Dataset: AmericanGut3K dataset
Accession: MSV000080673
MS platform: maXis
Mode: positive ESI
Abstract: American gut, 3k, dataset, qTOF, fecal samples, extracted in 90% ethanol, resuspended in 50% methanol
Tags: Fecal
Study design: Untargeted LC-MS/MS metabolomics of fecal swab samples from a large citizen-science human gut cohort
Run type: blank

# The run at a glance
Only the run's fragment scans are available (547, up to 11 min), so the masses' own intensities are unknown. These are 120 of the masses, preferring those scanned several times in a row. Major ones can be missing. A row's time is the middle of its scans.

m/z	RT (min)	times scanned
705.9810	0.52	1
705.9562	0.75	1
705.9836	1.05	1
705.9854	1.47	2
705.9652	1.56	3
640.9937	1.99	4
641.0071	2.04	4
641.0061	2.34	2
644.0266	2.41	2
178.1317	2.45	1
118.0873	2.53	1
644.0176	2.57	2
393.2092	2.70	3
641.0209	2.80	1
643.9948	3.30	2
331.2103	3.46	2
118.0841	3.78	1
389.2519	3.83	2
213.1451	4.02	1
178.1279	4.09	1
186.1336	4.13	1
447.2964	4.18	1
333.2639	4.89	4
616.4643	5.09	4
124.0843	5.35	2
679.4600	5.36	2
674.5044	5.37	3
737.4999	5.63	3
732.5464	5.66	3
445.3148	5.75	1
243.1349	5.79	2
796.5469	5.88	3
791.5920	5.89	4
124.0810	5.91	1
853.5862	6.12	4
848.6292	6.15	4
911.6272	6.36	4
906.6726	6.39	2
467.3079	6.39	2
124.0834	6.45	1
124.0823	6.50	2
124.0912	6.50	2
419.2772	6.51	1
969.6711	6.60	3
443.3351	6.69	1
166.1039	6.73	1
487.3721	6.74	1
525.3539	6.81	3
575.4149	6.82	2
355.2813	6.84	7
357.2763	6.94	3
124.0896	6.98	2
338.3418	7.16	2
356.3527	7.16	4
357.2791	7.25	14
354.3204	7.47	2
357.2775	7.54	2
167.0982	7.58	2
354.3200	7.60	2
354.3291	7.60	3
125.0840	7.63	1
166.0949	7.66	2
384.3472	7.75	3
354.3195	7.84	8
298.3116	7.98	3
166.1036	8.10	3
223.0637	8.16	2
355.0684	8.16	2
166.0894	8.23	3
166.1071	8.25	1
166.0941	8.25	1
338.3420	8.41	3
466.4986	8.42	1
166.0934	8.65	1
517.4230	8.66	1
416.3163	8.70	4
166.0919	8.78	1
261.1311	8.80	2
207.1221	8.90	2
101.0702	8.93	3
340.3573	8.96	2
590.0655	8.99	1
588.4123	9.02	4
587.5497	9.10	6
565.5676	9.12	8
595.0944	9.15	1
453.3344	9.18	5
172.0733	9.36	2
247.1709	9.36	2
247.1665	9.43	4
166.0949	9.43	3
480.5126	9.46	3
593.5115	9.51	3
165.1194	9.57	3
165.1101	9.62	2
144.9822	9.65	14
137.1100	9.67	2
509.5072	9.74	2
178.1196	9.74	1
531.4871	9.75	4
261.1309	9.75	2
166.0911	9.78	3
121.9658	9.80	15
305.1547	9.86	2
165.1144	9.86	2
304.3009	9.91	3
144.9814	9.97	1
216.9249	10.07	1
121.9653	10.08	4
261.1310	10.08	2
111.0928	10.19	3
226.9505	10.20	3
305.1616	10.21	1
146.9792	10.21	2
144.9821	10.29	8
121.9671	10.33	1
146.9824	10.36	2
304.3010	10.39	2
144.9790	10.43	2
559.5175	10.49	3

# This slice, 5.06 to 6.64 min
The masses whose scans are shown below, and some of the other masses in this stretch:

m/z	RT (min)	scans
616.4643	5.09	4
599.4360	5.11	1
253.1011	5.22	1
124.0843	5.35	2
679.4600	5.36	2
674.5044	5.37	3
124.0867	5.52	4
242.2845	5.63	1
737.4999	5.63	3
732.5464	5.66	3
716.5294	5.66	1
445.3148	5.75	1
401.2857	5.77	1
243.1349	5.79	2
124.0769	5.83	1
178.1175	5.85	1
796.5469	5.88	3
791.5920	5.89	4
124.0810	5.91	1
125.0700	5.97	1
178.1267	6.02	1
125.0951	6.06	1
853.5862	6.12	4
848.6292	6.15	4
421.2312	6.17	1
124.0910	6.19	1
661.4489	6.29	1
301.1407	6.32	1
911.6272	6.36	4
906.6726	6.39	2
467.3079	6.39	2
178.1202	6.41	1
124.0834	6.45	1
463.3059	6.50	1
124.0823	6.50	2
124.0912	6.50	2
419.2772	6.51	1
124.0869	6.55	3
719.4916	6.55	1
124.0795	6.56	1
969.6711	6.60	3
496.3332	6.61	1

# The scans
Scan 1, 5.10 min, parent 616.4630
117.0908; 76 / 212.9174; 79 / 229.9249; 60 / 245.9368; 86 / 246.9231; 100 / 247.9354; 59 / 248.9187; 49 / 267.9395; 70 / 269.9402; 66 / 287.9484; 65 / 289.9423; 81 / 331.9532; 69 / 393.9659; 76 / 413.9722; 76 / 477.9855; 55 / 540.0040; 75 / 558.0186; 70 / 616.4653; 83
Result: Tentative composition C30H66NO11+. This scan alone may not settle the call. Much of the strong signal is not assigned to this ion.

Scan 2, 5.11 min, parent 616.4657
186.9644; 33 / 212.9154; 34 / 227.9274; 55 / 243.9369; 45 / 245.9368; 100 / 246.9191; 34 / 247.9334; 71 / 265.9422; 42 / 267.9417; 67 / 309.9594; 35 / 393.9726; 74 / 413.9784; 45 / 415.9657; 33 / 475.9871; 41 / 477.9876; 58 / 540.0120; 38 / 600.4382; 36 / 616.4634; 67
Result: Tentative composition C30H66NO11+. This scan alone may not settle the call. Much of the strong signal is not assigned to this ion.

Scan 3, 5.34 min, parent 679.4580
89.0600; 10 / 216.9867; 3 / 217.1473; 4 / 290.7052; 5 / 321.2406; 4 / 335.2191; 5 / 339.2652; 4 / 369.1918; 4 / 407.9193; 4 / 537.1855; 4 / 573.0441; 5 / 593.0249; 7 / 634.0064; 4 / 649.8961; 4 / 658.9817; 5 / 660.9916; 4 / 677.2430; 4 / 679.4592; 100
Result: Tentative composition C33H68NaO12+. Another ion of the same compound would help confirm this.

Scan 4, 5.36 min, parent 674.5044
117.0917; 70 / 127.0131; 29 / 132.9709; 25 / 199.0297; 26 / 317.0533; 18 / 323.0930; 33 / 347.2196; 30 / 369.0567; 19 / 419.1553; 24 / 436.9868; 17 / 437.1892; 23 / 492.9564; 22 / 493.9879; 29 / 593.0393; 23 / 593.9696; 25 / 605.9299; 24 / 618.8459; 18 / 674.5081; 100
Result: Composition C33H72NO12+; not identified further. This scan alone may not settle the call.

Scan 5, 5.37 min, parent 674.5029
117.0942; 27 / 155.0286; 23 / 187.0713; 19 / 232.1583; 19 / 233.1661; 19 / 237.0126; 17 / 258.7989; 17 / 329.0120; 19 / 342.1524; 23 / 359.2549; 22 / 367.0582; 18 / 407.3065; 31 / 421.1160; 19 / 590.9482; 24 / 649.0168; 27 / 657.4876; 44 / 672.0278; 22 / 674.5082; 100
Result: Tentative composition C33H72NO12+. This scan alone may not settle the call. Much of the strong signal is not assigned to this ion.

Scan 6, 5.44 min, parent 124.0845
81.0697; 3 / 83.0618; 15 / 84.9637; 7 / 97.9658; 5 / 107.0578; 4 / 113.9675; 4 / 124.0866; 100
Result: Losses from the precursor: NH3 to 107.0578. No confident formula. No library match.

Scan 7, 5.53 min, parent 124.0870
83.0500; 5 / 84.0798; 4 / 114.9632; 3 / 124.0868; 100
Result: Likely formula C6H9N3 ([M+H]+, ion C6H10N3+).

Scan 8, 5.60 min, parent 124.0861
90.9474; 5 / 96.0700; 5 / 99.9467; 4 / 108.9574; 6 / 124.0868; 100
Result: Composition C6H10N3+; not identified further. This scan alone may not settle the call.

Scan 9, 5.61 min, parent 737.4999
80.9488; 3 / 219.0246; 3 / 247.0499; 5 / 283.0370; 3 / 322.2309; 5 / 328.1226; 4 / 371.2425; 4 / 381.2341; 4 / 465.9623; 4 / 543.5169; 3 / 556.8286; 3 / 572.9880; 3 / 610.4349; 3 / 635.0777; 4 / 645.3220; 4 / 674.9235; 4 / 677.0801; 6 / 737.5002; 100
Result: Tentative composition C36H74NaO13+. Another ion of the same compound would help confirm this.

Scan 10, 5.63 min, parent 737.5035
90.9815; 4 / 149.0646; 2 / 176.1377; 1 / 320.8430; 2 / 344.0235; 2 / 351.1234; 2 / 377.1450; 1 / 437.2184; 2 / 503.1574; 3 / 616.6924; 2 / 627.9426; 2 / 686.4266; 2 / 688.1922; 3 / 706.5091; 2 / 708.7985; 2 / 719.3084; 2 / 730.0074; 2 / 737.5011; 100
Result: Tentative composition C36H74NaO13+. Another ion of the same compound would help confirm this.

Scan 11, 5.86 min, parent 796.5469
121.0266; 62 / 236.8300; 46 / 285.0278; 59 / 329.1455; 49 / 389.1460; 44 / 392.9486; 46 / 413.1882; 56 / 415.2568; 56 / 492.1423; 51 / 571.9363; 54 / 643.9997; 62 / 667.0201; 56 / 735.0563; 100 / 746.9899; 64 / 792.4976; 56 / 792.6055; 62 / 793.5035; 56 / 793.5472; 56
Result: Tentative composition C42H80NNaO9P+. Another ion of the same compound would help confirm this.

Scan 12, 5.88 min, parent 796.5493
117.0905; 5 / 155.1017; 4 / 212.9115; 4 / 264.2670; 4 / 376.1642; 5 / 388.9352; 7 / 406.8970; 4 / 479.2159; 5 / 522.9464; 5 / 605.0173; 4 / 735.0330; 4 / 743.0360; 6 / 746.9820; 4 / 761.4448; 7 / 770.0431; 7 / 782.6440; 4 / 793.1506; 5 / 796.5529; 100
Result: Tentative composition C42H80NNaO9P+. Another ion of the same compound would help confirm this.

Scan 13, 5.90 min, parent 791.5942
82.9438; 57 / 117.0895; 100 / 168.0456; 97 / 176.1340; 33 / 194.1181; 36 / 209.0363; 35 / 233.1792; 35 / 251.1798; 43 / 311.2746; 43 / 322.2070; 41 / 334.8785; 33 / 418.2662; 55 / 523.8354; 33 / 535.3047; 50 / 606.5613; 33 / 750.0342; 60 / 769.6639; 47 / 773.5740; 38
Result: Tentative composition C42H84N2O9P+. This scan alone may not settle the call.

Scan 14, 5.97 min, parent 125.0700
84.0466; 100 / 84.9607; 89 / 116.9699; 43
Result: Tentative composition C6H9N2O+. This spectrum alone may not be enough to confirm it.

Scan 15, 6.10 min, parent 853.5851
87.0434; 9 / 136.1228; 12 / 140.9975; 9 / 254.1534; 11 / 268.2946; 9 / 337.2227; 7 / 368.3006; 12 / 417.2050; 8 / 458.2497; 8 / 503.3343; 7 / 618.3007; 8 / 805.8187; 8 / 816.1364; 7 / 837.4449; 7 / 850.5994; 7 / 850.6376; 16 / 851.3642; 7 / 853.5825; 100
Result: Tentative composition C42H86NaO15+. Another ion of the same compound would help confirm this.

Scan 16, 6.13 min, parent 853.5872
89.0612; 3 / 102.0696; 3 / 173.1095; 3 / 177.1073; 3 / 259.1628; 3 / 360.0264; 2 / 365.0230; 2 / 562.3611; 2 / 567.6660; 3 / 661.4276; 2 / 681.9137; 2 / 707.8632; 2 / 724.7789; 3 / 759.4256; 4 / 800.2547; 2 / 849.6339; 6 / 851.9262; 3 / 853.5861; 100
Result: Tentative composition C42H86NaO15+. Another ion of the same compound would help confirm this.

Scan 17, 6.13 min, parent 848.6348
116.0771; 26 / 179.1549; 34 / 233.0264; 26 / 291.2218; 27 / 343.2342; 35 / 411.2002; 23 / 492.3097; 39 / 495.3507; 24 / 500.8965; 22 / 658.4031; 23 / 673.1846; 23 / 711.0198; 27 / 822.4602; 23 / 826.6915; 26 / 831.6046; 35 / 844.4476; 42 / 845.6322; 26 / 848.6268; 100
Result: Tentative composition C42H90NO15+. This scan alone may not settle the call. Much of the strong signal is not assigned to this ion.

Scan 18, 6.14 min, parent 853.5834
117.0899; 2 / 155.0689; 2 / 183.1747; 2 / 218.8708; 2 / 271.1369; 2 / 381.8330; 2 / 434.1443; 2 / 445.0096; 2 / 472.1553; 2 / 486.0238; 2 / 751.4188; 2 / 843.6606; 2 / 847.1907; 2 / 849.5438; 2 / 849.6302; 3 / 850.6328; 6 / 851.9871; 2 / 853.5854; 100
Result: Tentative composition C42H86NaO15+. Another ion of the same compound would help confirm this.

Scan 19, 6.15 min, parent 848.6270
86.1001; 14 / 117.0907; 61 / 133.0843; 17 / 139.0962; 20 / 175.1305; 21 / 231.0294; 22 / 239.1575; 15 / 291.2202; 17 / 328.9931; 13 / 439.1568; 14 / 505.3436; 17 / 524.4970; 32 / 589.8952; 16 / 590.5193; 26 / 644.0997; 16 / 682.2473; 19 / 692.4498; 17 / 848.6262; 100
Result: Tentative composition C42H90NO15+. This scan alone may not settle the call.

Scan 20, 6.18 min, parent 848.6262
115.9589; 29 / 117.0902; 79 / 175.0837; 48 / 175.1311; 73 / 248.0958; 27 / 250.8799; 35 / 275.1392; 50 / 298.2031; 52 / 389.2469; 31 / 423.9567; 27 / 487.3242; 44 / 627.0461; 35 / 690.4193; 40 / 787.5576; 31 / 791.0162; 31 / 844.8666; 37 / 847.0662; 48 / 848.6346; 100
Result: Tentative composition C42H90NO15+. This scan alone may not settle the call.

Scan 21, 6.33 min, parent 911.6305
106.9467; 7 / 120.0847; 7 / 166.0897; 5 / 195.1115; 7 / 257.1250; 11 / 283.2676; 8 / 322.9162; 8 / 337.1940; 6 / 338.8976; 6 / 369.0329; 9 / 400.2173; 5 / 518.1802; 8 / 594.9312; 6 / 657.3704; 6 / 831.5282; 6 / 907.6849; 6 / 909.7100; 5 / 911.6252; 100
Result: Tentative composition C45H92NaO16+. Another ion of the same compound would help confirm this.

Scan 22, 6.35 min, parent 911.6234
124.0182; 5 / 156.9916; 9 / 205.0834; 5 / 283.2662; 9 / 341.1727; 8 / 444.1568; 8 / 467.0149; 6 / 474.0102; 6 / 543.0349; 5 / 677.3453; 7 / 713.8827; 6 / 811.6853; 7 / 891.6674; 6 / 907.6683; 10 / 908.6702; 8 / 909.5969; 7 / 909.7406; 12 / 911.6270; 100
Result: Tentative composition C45H92NaO16+. Another ion of the same compound would help confirm this.

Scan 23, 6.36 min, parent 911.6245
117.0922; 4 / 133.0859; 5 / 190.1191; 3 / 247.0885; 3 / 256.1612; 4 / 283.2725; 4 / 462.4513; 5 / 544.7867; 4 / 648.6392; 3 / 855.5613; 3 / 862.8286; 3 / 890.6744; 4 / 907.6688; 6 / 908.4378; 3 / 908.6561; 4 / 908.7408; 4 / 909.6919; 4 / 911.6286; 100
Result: Tentative composition C45H92NaO16+. Another ion of the same compound would help confirm this.

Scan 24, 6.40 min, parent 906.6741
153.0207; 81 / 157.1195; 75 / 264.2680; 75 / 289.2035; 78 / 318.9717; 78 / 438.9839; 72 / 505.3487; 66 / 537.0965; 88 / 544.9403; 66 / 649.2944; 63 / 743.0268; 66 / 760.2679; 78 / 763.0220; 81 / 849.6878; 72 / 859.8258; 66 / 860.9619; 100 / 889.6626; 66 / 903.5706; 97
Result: Tentative composition C45H96NO16+. This scan alone may not settle the call.

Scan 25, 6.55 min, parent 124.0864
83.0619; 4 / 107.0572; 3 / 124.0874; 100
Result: Composition C6H10N3+; not identified further. This scan alone may not settle the call.

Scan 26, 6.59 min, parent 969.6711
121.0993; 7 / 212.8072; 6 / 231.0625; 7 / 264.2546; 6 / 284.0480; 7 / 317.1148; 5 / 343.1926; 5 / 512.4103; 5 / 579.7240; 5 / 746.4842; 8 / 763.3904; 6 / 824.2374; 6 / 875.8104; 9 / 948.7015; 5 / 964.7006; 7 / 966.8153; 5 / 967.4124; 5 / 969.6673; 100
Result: Tentative composition C48H98NaO17+. Another ion of the same compound would help confirm this.

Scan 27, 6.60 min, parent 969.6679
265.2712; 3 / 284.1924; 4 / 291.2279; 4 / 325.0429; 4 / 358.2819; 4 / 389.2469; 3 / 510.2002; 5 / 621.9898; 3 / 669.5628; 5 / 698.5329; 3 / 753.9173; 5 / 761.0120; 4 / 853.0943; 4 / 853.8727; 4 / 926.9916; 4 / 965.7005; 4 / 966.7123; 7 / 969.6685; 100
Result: Tentative composition C48H98NaO17+. Another ion of the same compound would help confirm this.

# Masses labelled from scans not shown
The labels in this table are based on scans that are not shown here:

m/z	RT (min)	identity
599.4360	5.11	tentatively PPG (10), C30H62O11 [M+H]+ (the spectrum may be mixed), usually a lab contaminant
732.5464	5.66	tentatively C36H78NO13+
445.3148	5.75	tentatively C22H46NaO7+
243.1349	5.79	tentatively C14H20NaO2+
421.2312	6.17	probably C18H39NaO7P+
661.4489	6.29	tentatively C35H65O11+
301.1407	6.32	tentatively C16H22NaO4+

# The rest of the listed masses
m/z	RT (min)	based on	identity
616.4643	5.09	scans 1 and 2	tentatively C30H66NO11+ (the spectrum may be mixed)
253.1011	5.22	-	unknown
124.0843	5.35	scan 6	unknown
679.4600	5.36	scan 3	tentatively C33H68NaO12+
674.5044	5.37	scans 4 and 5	probably C33H72NO12+
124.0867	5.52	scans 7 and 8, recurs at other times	probably C6H9N3 [M+H]+ (perhaps background, or a peak's tail)
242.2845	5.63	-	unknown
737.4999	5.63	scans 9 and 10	tentatively C36H74NaO13+
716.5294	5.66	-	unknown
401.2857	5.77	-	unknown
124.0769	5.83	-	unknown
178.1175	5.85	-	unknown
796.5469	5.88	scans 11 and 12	tentatively C42H80NNaO9P+
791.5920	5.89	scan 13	tentatively C42H84N2O9P+
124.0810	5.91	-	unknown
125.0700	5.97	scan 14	tentatively C6H9N2O+
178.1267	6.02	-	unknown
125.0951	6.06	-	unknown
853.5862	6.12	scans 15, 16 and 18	tentatively C42H86NaO15+
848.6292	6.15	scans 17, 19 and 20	tentatively C42H90NO15+ (the spectrum may be mixed)
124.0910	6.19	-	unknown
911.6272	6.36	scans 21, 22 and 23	tentatively C45H92NaO16+
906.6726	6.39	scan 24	tentatively C45H96NO16+
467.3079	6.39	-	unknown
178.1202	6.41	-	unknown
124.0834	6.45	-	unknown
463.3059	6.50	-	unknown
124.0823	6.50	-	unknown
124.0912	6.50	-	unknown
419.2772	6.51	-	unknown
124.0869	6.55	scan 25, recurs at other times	probably C6H10N3+ (perhaps background, or a peak's tail)
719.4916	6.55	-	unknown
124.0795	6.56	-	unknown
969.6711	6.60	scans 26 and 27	tentatively C48H98NaO17+
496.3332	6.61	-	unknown